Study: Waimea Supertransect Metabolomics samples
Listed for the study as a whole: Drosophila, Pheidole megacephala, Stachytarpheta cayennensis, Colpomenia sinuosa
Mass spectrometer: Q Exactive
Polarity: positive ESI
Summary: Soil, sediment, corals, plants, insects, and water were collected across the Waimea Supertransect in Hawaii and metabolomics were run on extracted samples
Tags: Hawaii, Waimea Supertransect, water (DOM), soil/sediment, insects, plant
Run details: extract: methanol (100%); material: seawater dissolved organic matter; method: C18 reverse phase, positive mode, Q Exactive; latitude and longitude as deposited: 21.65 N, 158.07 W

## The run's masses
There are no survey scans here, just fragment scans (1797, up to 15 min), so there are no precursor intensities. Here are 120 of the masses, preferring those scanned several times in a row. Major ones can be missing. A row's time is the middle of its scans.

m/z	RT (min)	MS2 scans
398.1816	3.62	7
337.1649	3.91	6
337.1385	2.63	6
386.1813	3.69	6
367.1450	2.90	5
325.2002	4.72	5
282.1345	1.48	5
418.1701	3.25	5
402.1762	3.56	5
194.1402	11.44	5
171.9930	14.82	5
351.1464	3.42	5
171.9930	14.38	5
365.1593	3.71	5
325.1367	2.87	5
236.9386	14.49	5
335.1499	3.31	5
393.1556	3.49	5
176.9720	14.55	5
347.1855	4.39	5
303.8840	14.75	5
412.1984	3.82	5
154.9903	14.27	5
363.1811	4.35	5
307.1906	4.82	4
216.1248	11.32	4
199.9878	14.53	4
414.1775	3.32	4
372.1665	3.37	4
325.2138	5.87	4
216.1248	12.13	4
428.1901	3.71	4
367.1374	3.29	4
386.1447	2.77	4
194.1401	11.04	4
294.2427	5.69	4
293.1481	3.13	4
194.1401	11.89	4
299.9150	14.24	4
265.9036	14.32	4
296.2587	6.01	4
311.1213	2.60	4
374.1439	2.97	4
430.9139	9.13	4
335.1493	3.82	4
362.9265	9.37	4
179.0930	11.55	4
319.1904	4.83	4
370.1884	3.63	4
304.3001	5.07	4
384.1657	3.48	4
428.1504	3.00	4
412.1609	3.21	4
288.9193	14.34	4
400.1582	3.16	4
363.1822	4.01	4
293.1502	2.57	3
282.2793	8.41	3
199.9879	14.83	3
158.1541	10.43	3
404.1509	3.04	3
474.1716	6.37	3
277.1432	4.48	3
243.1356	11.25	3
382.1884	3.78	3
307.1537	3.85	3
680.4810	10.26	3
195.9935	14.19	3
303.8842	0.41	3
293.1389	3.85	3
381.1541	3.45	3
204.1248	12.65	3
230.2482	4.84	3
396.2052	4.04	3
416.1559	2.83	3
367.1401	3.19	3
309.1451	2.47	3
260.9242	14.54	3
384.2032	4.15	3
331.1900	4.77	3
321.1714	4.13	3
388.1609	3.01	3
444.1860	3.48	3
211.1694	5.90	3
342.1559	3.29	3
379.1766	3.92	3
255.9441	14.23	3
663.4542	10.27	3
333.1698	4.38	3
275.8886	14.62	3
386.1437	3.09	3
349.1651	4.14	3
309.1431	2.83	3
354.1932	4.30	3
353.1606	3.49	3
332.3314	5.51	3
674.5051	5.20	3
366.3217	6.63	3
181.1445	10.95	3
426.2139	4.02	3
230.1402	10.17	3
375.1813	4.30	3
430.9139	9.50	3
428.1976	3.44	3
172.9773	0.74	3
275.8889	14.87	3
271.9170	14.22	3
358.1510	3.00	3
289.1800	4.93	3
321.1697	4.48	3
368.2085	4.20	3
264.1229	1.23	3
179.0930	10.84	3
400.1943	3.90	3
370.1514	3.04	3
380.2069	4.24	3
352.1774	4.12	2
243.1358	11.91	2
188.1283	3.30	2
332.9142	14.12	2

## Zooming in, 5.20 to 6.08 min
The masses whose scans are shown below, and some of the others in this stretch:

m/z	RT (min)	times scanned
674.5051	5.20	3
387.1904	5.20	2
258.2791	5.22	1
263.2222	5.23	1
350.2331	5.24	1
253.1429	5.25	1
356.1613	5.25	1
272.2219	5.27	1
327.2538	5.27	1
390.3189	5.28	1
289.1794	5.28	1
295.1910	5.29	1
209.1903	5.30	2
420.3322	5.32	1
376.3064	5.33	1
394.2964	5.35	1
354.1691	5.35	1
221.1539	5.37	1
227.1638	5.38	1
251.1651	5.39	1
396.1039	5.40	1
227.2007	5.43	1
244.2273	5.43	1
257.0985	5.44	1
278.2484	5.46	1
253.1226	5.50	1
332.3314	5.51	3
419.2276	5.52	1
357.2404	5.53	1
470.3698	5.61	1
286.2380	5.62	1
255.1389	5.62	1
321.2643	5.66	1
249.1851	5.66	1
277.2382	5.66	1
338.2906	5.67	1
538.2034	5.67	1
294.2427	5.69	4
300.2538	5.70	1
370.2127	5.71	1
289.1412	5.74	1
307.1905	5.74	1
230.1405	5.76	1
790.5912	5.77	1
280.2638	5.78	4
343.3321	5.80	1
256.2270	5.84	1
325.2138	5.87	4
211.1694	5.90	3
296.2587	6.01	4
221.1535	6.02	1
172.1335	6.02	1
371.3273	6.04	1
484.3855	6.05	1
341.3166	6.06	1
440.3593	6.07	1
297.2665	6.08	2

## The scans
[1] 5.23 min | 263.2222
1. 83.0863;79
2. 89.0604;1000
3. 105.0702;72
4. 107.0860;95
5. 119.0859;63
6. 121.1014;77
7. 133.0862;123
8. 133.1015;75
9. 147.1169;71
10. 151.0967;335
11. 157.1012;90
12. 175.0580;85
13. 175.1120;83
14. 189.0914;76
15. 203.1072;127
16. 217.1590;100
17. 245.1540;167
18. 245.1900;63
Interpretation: Ion C14H31O4+, likely [M+H]+ of C14H30O4; structure open. Estimated probability 0.94. Class: Organooxygen compounds.
Peaks:
83.0863 C6H11+
105.0702 C8H9+
107.0860 C8H11+
119.0859 C9H11+
121.1014 C9H13+
133.1015 C10H13+
147.1169 C11H15+
151.0967 C6H15O4+
Chance of each structure for C14H30O4 [M+H]+:
2-[2-(2-octoxyethoxy)ethoxy]ethanol, CCCCCCCCOCCOCCOCCO (0.14)
none of these (0.86)

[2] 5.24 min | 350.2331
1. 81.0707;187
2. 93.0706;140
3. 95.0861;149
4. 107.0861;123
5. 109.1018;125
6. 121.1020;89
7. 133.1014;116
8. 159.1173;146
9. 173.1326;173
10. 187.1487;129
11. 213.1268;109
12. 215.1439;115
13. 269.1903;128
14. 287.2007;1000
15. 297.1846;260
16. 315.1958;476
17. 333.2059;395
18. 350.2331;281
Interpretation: Ion C20H32NO4+, likely [M+NH4]+ of C20H28O4; structure open. Estimated probability 0.95.
Peaks:
81.0707 C6H9+
93.0706 C7H9+
95.0861 C7H11+
107.0861 C8H11+
109.1018 C8H13+
121.1020 C9H13+
133.1014 C10H13+
159.1173 C12H15+
173.1326 C13H17+
187.1487 C14H19+
215.1439 C15H19O+
269.1903 C19H25O+
287.2007 C19H27O2+
315.1958 C20H27O3+
333.2059 C20H29O4+
350.2331 C20H32NO4+ precursor

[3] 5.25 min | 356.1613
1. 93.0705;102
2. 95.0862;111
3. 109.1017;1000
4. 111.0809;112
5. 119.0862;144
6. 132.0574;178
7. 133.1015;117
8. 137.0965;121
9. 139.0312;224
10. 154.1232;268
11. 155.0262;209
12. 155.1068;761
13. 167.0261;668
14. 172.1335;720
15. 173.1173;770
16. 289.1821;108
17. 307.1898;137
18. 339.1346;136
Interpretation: Mass differences fit NH3 to 339.1346. By mass alone: 154.1232 C9H16NO+, 137.0965 C9H13O+, 133.1015 C10H13+, 119.0862 C9H11+, 111.0809 C7H11O+, 109.1017 C8H13+, 95.0862 C7H11+, 93.0705 C7H9+. No formula scored well. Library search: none.

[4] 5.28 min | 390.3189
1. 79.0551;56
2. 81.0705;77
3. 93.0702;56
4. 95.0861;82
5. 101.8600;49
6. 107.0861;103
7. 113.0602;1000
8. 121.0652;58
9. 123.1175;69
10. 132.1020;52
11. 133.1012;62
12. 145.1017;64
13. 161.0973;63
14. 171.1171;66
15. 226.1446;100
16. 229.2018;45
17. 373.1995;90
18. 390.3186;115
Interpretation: By mass alone: 171.1171 C13H15+, 145.1017 C11H13+, 133.1012 C10H13+, 123.1175 C9H15+, 121.0652 C8H9O+, 113.0602 C6H9O2+, 107.0861 C8H11+, 95.0861 C7H11+, 93.0702 C7H9+, 81.0705 C6H9+, 79.0551 C6H7+. No formula scored well. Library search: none.

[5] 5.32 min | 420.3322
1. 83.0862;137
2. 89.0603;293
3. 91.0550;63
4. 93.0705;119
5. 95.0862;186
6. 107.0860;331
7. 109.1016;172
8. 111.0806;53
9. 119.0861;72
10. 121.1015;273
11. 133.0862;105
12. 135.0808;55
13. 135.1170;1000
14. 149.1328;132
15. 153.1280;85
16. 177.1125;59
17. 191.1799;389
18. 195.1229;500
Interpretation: Ion C22H46NO6+, likely [M+NH4]+ of C22H42O6; structure open. Estimated probability 0.90.
Peaks:
83.0862 C6H11+
91.0550 C7H7+
93.0705 C7H9+
95.0862 C7H11+
107.0860 C8H11+
109.1016 C8H13+
111.0806 C7H11O+
119.0861 C9H11+
121.1015 C9H13+
135.0808 C9H11O+
135.1170 C10H15+
149.1328 C11H17+
153.1280 C10H17O+
191.1799 C14H23+
195.1229 C8H19O5+

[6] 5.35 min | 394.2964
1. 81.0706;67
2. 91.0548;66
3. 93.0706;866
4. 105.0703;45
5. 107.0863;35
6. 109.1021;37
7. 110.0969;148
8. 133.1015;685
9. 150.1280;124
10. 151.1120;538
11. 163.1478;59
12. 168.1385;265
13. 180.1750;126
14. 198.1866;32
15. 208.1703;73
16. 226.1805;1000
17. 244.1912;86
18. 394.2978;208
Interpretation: Ion formula C23H40NO4+; adduct and structure open. Estimated probability 0.97.
Peaks:
81.0706 C6H9+
91.0548 C7H7+
93.0706 C7H9+
105.0703 C8H9+
110.0969 C7H12N+
133.1015 C10H13+
150.1280 C10H16N+
151.1120 C10H15O+
168.1385 C10H18NO+
180.1750 C12H22N+
208.1703 C13H22NO+
226.1805 C13H24NO2+
244.1912 C13H26NO3+
394.2978 C23H40NO4+ precursor

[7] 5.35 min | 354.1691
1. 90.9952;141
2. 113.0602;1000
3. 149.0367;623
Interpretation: By mass alone: 113.0602 C6H9O2+. Ranked ion formulas (unconfirmed): C14H29NO7P+ 0.27. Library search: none.

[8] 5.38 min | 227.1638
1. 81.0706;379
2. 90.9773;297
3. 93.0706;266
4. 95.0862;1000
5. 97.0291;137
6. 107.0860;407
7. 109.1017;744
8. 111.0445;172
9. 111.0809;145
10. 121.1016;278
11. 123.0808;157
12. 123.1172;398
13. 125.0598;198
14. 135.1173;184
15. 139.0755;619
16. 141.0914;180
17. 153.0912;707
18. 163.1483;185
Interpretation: Ion C13H23O3+, likely [M+H]+ of C13H22O3; structure open. Estimated probability 0.92.
Peaks:
81.0706 C6H9+
93.0706 C7H9+
95.0862 C7H11+
97.0291 C5H5O2+
107.0860 C8H11+
109.1017 C8H13+
111.0445 C6H7O2+
111.0809 C7H11O+
121.1016 C9H13+
123.0808 C8H11O+
123.1172 C9H15+
125.0598 C7H9O2+
135.1173 C10H15+
139.0755 C8H11O2+
141.0914 C8H13O2+
153.0912 C9H13O2+
163.1483 C12H19+

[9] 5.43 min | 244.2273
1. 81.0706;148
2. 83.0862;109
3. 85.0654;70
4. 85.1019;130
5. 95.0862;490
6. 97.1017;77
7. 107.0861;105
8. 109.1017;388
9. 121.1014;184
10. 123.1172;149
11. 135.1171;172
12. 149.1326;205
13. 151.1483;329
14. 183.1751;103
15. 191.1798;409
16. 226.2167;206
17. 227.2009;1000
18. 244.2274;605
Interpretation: Ion formula C14H30NO2+; adduct and structure open. Estimated probability 1.00.
Peaks:
81.0706 C6H9+
83.0862 C6H11+
85.0654 C5H9O+
85.1019 C6H13+
95.0862 C7H11+
97.1017 C7H13+
107.0861 C8H11+
109.1017 C8H13+
121.1014 C9H13+
123.1172 C9H15+
149.1326 C11H17+
151.1483 C11H19+
183.1751 C12H23O+
191.1798 C14H23+
226.2167 C14H28NO+
227.2009 C14H27O2+
244.2274 C14H30NO2+ precursor

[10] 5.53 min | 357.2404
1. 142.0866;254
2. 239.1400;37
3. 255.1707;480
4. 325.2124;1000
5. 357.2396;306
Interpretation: Ion C18H33N2O5+, likely [M+H]+ of C18H32N2O5; structure open. Estimated probability 0.73.
Peaks:
142.0866 C7H12NO2+
255.1707 C13H23N2O3+
325.2124 C17H29N2O4+
357.2396 C18H33N2O5+ precursor

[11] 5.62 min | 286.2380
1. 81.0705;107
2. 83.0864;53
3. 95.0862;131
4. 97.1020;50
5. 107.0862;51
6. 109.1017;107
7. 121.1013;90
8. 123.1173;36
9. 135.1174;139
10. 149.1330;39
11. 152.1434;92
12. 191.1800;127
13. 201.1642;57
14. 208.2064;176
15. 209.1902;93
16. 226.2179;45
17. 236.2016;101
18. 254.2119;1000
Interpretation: Ion C16H32NO3+, likely [M+H]+ of C16H31NO3; structure open. Estimated probability 0.99.
Peaks:
81.0705 C6H9+
83.0864 C6H11+
95.0862 C7H11+
97.1020 C7H13+
107.0862 C8H11+
109.1017 C8H13+
121.1013 C9H13+
135.1174 C10H15+
152.1434 C10H18N+
191.1800 C14H23+
201.1642 C15H21+
208.2064 C14H26N+
209.1902 C14H25O+
226.2179 C14H28NO+
236.2016 C15H26NO+
254.2119 C15H28NO2+

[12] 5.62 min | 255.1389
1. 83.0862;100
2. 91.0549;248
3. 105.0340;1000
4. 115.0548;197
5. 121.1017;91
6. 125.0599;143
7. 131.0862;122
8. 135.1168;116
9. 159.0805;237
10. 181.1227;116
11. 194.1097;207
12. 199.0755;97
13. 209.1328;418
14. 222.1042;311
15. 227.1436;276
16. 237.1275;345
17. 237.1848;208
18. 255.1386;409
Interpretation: Ion formula C17H19O2+; adduct and structure open. Estimated probability 1.00.
Peaks:
83.0862 C6H11+
91.0549 C7H7+
105.0340 C7H5O+
115.0548 C9H7+
121.1017 C9H13+
125.0599 C7H9O2+
131.0862 C10H11+
135.1168 C10H15+
159.0805 C11H11O+
194.1097 C15H14+•
199.0755 C13H11O2+
209.1328 C16H17+
222.1042 C16H14O+•
227.1436 C16H19O+
237.1275 C17H17O+
255.1386 C17H19O2+ precursor

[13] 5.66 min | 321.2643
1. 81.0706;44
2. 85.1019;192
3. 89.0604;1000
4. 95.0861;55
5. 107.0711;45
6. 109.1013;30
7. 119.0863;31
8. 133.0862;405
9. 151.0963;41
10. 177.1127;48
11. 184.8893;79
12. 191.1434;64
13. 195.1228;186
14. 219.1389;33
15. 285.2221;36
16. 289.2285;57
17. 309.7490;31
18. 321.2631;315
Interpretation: Ion C17H37O5+, likely [M+H]+ of C17H36O5; structure open. Estimated probability 0.97. Class: Organooxygen compounds.
Peaks:
81.0706 C6H9+
85.1019 C6H13+
95.0861 C7H11+
107.0711 C4H11O3+
151.0963 C6H15O4+
195.1228 C8H19O5+
321.2631 C17H37O5+ precursor
Chance of each structure for C17H36O5 [M+H]+:
2-[2-[2-(2-nonoxyethoxy)ethoxy]ethoxy]ethanol, CCCCCCCCCOCCOCCOCCOCCO (0.49)
2-[2-[2-[2-(7-methyloctoxy)ethoxy]ethoxy]ethoxy]ethanol, CC(C)CCCCCCOCCOCCOCCOCCO (0.04)
2-[2-[2-[2-(2-methyloctoxy)ethoxy]ethoxy]ethoxy]ethanol, CCCCCCC(C)COCCOCCOCCOCCO (0.04)
2-[2-[2-[2-(3-methyloctoxy)ethoxy]ethoxy]ethoxy]ethanol, CCCCCC(C)CCOCCOCCOCCOCCO (0.04)
2-[2-[2-[2-(6-methyloctoxy)ethoxy]ethoxy]ethoxy]ethanol, CCC(C)CCCCCOCCOCCOCCOCCO (0.03)
none of these (0.36)

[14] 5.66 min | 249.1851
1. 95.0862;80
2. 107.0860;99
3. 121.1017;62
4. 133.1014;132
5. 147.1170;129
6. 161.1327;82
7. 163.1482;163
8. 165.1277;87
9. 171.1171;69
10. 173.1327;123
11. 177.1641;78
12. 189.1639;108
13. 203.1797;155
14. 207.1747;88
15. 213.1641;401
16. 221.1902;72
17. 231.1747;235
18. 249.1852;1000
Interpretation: Ion formula C16H25O2+; adduct and structure open. Estimated probability 1.00.
Peaks:
95.0862 C7H11+
107.0860 C8H11+
121.1017 C9H13+
133.1014 C10H13+
147.1170 C11H15+
161.1327 C12H17+
163.1482 C12H19+
165.1277 C11H17O+
171.1171 C13H15+
173.1327 C13H17+
177.1641 C13H21+
189.1639 C14H21+
203.1797 C15H23+
207.1747 C14H23O+
213.1641 C16H21+
221.1902 C15H25O+
231.1747 C16H23O+
249.1852 C16H25O2+ precursor

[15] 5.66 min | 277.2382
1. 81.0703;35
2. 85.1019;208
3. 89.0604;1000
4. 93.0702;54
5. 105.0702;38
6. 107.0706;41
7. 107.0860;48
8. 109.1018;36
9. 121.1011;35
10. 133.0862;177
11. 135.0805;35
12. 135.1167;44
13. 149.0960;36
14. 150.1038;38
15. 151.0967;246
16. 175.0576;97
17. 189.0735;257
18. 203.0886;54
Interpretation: Ion C15H33O4+, likely [M+H]+ of C15H32O4; structure open. Estimated probability 0.98.
Peaks:
85.1019 C6H13+
93.0702 C7H9+
107.0706 C4H11O3+
107.0860 C8H11+
135.1167 C10H15+
151.0967 C6H15O4+
Chance of each structure for C15H32O4 [M+H]+:
2-[2-(2-nonoxyethoxy)ethoxy]ethanol, CCCCCCCCCOCCOCCOCCO (0.16)
none of these (0.84)

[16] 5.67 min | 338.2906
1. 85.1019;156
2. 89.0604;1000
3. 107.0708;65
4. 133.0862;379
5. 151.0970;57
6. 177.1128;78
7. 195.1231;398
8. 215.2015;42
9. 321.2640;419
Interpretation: Comes out with scan 13, and together they fit one molecule, C17H36O5, as [M+H]+ there and [M+NH4]+ here. That would make the ion C17H40NO5+.
Peaks:
85.1019 C6H13+
107.0708 C4H11O3+
151.0970 C6H15O4+
195.1231 C8H19O5+
321.2640 C17H37O5+
Chance of each structure for C17H36O5 [M+NH4]+:
2-[2-[2-(2-nonoxyethoxy)ethoxy]ethoxy]ethanol, CCCCCCCCCOCCOCCOCCOCCO (0.34)
2-[2-[2-[2-(7-methyloctoxy)ethoxy]ethoxy]ethoxy]ethanol, CC(C)CCCCCCOCCOCCOCCOCCO (0.06)
none of these (0.60)

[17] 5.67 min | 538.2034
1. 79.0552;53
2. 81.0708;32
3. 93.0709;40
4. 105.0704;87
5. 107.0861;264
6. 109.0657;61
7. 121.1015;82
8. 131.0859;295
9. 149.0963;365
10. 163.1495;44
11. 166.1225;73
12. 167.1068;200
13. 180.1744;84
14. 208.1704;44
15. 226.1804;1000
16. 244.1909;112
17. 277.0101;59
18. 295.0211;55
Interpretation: By mass alone: 131.0859 C10H11+, 121.1015 C9H13+, 109.0657 C7H9O+, 107.0861 C8H11+, 105.0704 C8H9+, 79.0552 C6H7+. Ranked ion formulas (unconfirmed): C24H32N3O11+ 0.25. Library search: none.

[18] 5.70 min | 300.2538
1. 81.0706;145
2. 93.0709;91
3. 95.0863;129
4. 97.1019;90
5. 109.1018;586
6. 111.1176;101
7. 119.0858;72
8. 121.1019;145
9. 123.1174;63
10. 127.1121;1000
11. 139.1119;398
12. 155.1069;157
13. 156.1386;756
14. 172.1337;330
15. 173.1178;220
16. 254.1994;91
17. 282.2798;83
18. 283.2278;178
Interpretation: Ion formula C17H34NO3+; adduct and structure open. Estimated probability 0.99.
Peaks:
81.0706 C6H9+
93.0709 C7H9+
95.0863 C7H11+
97.1019 C7H13+
109.1018 C8H13+
111.1176 C8H15+
119.0858 C9H11+
121.1019 C9H13+
123.1174 C9H15+
127.1121 C8H15O+
139.1119 C9H15O+
155.1069 C9H15O2+
156.1386 C9H18NO+
172.1337 C9H18NO2+
173.1178 C9H17O3+
283.2278 C17H31O3+

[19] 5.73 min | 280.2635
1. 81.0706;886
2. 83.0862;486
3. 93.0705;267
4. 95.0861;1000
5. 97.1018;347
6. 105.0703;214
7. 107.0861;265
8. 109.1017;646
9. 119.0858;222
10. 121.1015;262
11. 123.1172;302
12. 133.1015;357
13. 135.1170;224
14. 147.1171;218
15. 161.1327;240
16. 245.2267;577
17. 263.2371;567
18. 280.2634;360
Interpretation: Ion formula C18H34NO+; adduct and structure open. Estimated probability 0.99. Class: Fatty Acyls.
Peaks:
81.0706 C6H9+
83.0862 C6H11+
93.0705 C7H9+
95.0861 C7H11+
97.1018 C7H13+
105.0703 C8H9+
107.0861 C8H11+
109.1017 C8H13+
119.0858 C9H11+
121.1015 C9H13+
123.1172 C9H15+
133.1015 C10H13+
135.1170 C10H15+
147.1171 C11H15+
245.2267 C18H29+
263.2371 C18H31O+
280.2634 C18H34NO+ precursor

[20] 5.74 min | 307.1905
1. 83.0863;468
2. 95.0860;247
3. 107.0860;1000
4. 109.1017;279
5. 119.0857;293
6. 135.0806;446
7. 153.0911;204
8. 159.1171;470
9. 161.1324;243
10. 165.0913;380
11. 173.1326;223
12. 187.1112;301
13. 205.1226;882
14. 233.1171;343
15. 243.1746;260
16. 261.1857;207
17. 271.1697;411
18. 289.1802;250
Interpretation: Ion formula C18H27O4+; adduct and structure open. Estimated probability 1.00.
Peaks:
83.0863 C6H11+
95.0860 C7H11+
107.0860 C8H11+
109.1017 C8H13+
119.0857 C9H11+
135.0806 C9H11O+
153.0911 C9H13O2+
159.1171 C12H15+
161.1324 C12H17+
165.0913 C10H13O2+
173.1326 C13H17+
205.1226 C13H17O2+
233.1171 C14H17O3+
243.1746 C17H23O+
261.1857 C17H25O2+
271.1697 C18H23O2+
289.1802 C18H25O3+

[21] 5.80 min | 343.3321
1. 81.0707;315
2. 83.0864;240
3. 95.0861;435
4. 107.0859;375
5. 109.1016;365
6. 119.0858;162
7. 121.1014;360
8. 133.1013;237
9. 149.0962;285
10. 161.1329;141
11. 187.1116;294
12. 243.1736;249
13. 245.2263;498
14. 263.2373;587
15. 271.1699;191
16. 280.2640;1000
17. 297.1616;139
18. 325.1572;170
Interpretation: By mass alone: 133.1013 C10H13+, 121.1014 C9H13+, 119.0858 C9H11+, 109.1016 C8H13+, 107.0859 C8H11+, 95.0861 C7H11+, 83.0864 C6H11+, 81.0707 C6H9+. Ranked ion formulas (unconfirmed): C20H43N2O2+ 0.34. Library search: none.

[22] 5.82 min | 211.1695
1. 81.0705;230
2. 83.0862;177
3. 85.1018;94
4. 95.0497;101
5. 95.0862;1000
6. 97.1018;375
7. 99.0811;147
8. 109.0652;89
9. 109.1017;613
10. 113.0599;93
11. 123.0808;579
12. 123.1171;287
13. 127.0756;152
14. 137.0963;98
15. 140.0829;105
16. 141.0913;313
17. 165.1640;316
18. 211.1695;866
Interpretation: Ion C13H23O2+, likely [M+H]+ of C13H22O2; structure open. Estimated probability 0.99.
Peaks:
81.0705 C6H9+
83.0862 C6H11+
85.1018 C6H13+
95.0497 C6H7O+
95.0862 C7H11+
97.1018 C7H13+
99.0811 C6H11O+
109.0652 C7H9O+
109.1017 C8H13+
113.0599 C6H9O2+
123.0808 C8H11O+
123.1171 C9H15+
127.0756 C7H11O2+
137.0963 C9H13O+
141.0913 C8H13O2+
165.1640 C12H21+
211.1695 C13H23O2+ precursor

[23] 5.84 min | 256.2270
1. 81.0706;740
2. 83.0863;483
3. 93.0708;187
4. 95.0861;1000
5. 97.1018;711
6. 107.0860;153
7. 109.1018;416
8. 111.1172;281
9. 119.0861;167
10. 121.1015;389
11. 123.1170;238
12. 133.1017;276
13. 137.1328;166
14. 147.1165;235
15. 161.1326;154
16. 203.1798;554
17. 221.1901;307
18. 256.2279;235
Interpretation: Ion formula C15H30NO2+; adduct and structure open. Estimated probability 0.99.
Peaks:
81.0706 C6H9+
83.0863 C6H11+
93.0708 C7H9+
95.0861 C7H11+
97.1018 C7H13+
107.0860 C8H11+
109.1018 C8H13+
111.1172 C8H15+
119.0861 C9H11+
121.1015 C9H13+
123.1170 C9H15+
133.1017 C10H13+
137.1328 C10H17+
161.1326 C12H17+
203.1798 C15H23+
221.1901 C15H25O+
256.2279 C15H30NO2+ precursor

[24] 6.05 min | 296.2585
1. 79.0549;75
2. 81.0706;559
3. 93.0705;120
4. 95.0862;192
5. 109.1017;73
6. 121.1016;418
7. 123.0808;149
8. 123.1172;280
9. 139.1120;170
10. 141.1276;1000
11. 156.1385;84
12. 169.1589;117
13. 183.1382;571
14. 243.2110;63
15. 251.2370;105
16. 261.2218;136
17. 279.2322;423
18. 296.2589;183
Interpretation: Ion formula C18H34NO2+; adduct and structure open. Estimated probability 1.00.
Peaks:
79.0549 C6H7+
81.0706 C6H9+
93.0705 C7H9+
95.0862 C7H11+
109.1017 C8H13+
121.1016 C9H13+
123.0808 C8H11O+
123.1172 C9H15+
139.1120 C9H15O+
141.1276 C9H17O+
156.1385 C9H18NO+
169.1589 C11H21O+
183.1382 C11H19O2+
243.2110 C18H27+
251.2370 C17H31O+
261.2218 C18H29O+
279.2322 C18H31O2+
296.2589 C18H34NO2+ precursor

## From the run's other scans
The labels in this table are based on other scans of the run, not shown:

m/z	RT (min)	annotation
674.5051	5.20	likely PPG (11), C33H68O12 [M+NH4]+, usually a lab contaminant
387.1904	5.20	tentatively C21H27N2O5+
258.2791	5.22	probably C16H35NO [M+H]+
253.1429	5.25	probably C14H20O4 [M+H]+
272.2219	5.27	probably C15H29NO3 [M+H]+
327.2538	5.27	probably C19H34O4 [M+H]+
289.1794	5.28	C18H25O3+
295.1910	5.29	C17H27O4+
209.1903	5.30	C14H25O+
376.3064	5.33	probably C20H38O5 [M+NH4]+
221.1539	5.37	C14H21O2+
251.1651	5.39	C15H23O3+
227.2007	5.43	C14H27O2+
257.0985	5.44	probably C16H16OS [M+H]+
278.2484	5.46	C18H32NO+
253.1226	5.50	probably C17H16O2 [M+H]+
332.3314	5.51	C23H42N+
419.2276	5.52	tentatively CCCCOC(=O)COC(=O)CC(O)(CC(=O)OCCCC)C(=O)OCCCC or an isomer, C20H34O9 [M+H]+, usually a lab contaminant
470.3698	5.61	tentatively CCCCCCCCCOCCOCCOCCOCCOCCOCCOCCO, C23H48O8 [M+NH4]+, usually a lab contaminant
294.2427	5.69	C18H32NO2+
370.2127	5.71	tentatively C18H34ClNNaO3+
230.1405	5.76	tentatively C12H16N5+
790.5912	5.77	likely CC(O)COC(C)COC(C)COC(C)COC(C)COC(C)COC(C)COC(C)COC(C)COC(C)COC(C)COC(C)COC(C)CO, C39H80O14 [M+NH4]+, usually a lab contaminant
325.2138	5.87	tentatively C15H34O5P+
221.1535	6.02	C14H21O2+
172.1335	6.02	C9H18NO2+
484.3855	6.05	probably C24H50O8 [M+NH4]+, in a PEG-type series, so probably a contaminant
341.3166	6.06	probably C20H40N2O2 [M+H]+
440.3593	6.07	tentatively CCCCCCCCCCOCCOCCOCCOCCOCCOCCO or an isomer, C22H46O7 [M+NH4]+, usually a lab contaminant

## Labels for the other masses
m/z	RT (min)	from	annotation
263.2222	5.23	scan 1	probably C14H30O4 [M+H]+
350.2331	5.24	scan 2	probably C20H28O4 [M+NH4]+
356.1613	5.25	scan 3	unknown
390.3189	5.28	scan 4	unknown
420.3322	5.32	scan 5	probably C22H42O6 [M+NH4]+
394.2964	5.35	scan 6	C23H40NO4+
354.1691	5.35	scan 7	unknown
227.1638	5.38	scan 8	probably C13H22O3 [M+H]+
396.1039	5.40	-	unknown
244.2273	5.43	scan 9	C14H30NO2+
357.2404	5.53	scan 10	probably C18H32N2O5 [M+H]+
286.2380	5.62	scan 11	probably C16H31NO3 [M+H]+
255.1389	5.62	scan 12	C17H19O2+
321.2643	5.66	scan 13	probably C17H36O5 [M+H]+
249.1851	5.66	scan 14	C16H25O2+
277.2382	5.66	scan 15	probably C15H32O4 [M+H]+
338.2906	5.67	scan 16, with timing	probably [M+NH4]+ of the molecule that gives 321.2643 (C17H36O5)
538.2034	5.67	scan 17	unknown
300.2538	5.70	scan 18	C17H34NO3+
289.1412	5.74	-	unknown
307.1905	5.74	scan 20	C18H27O4+
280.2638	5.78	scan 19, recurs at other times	C18H34NO+ (perhaps background, or a peak's tail)
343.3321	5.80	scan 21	unknown
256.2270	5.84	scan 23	C15H30NO2+
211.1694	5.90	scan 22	probably C13H22O2 [M+H]+
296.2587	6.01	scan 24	C18H34NO2+
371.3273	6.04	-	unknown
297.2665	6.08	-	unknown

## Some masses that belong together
- At 5.66 min, 2 masses probably come from one molecule, C17H36O5: 321.2643 [M+H]+ and 338.2906 [M+NH4]+.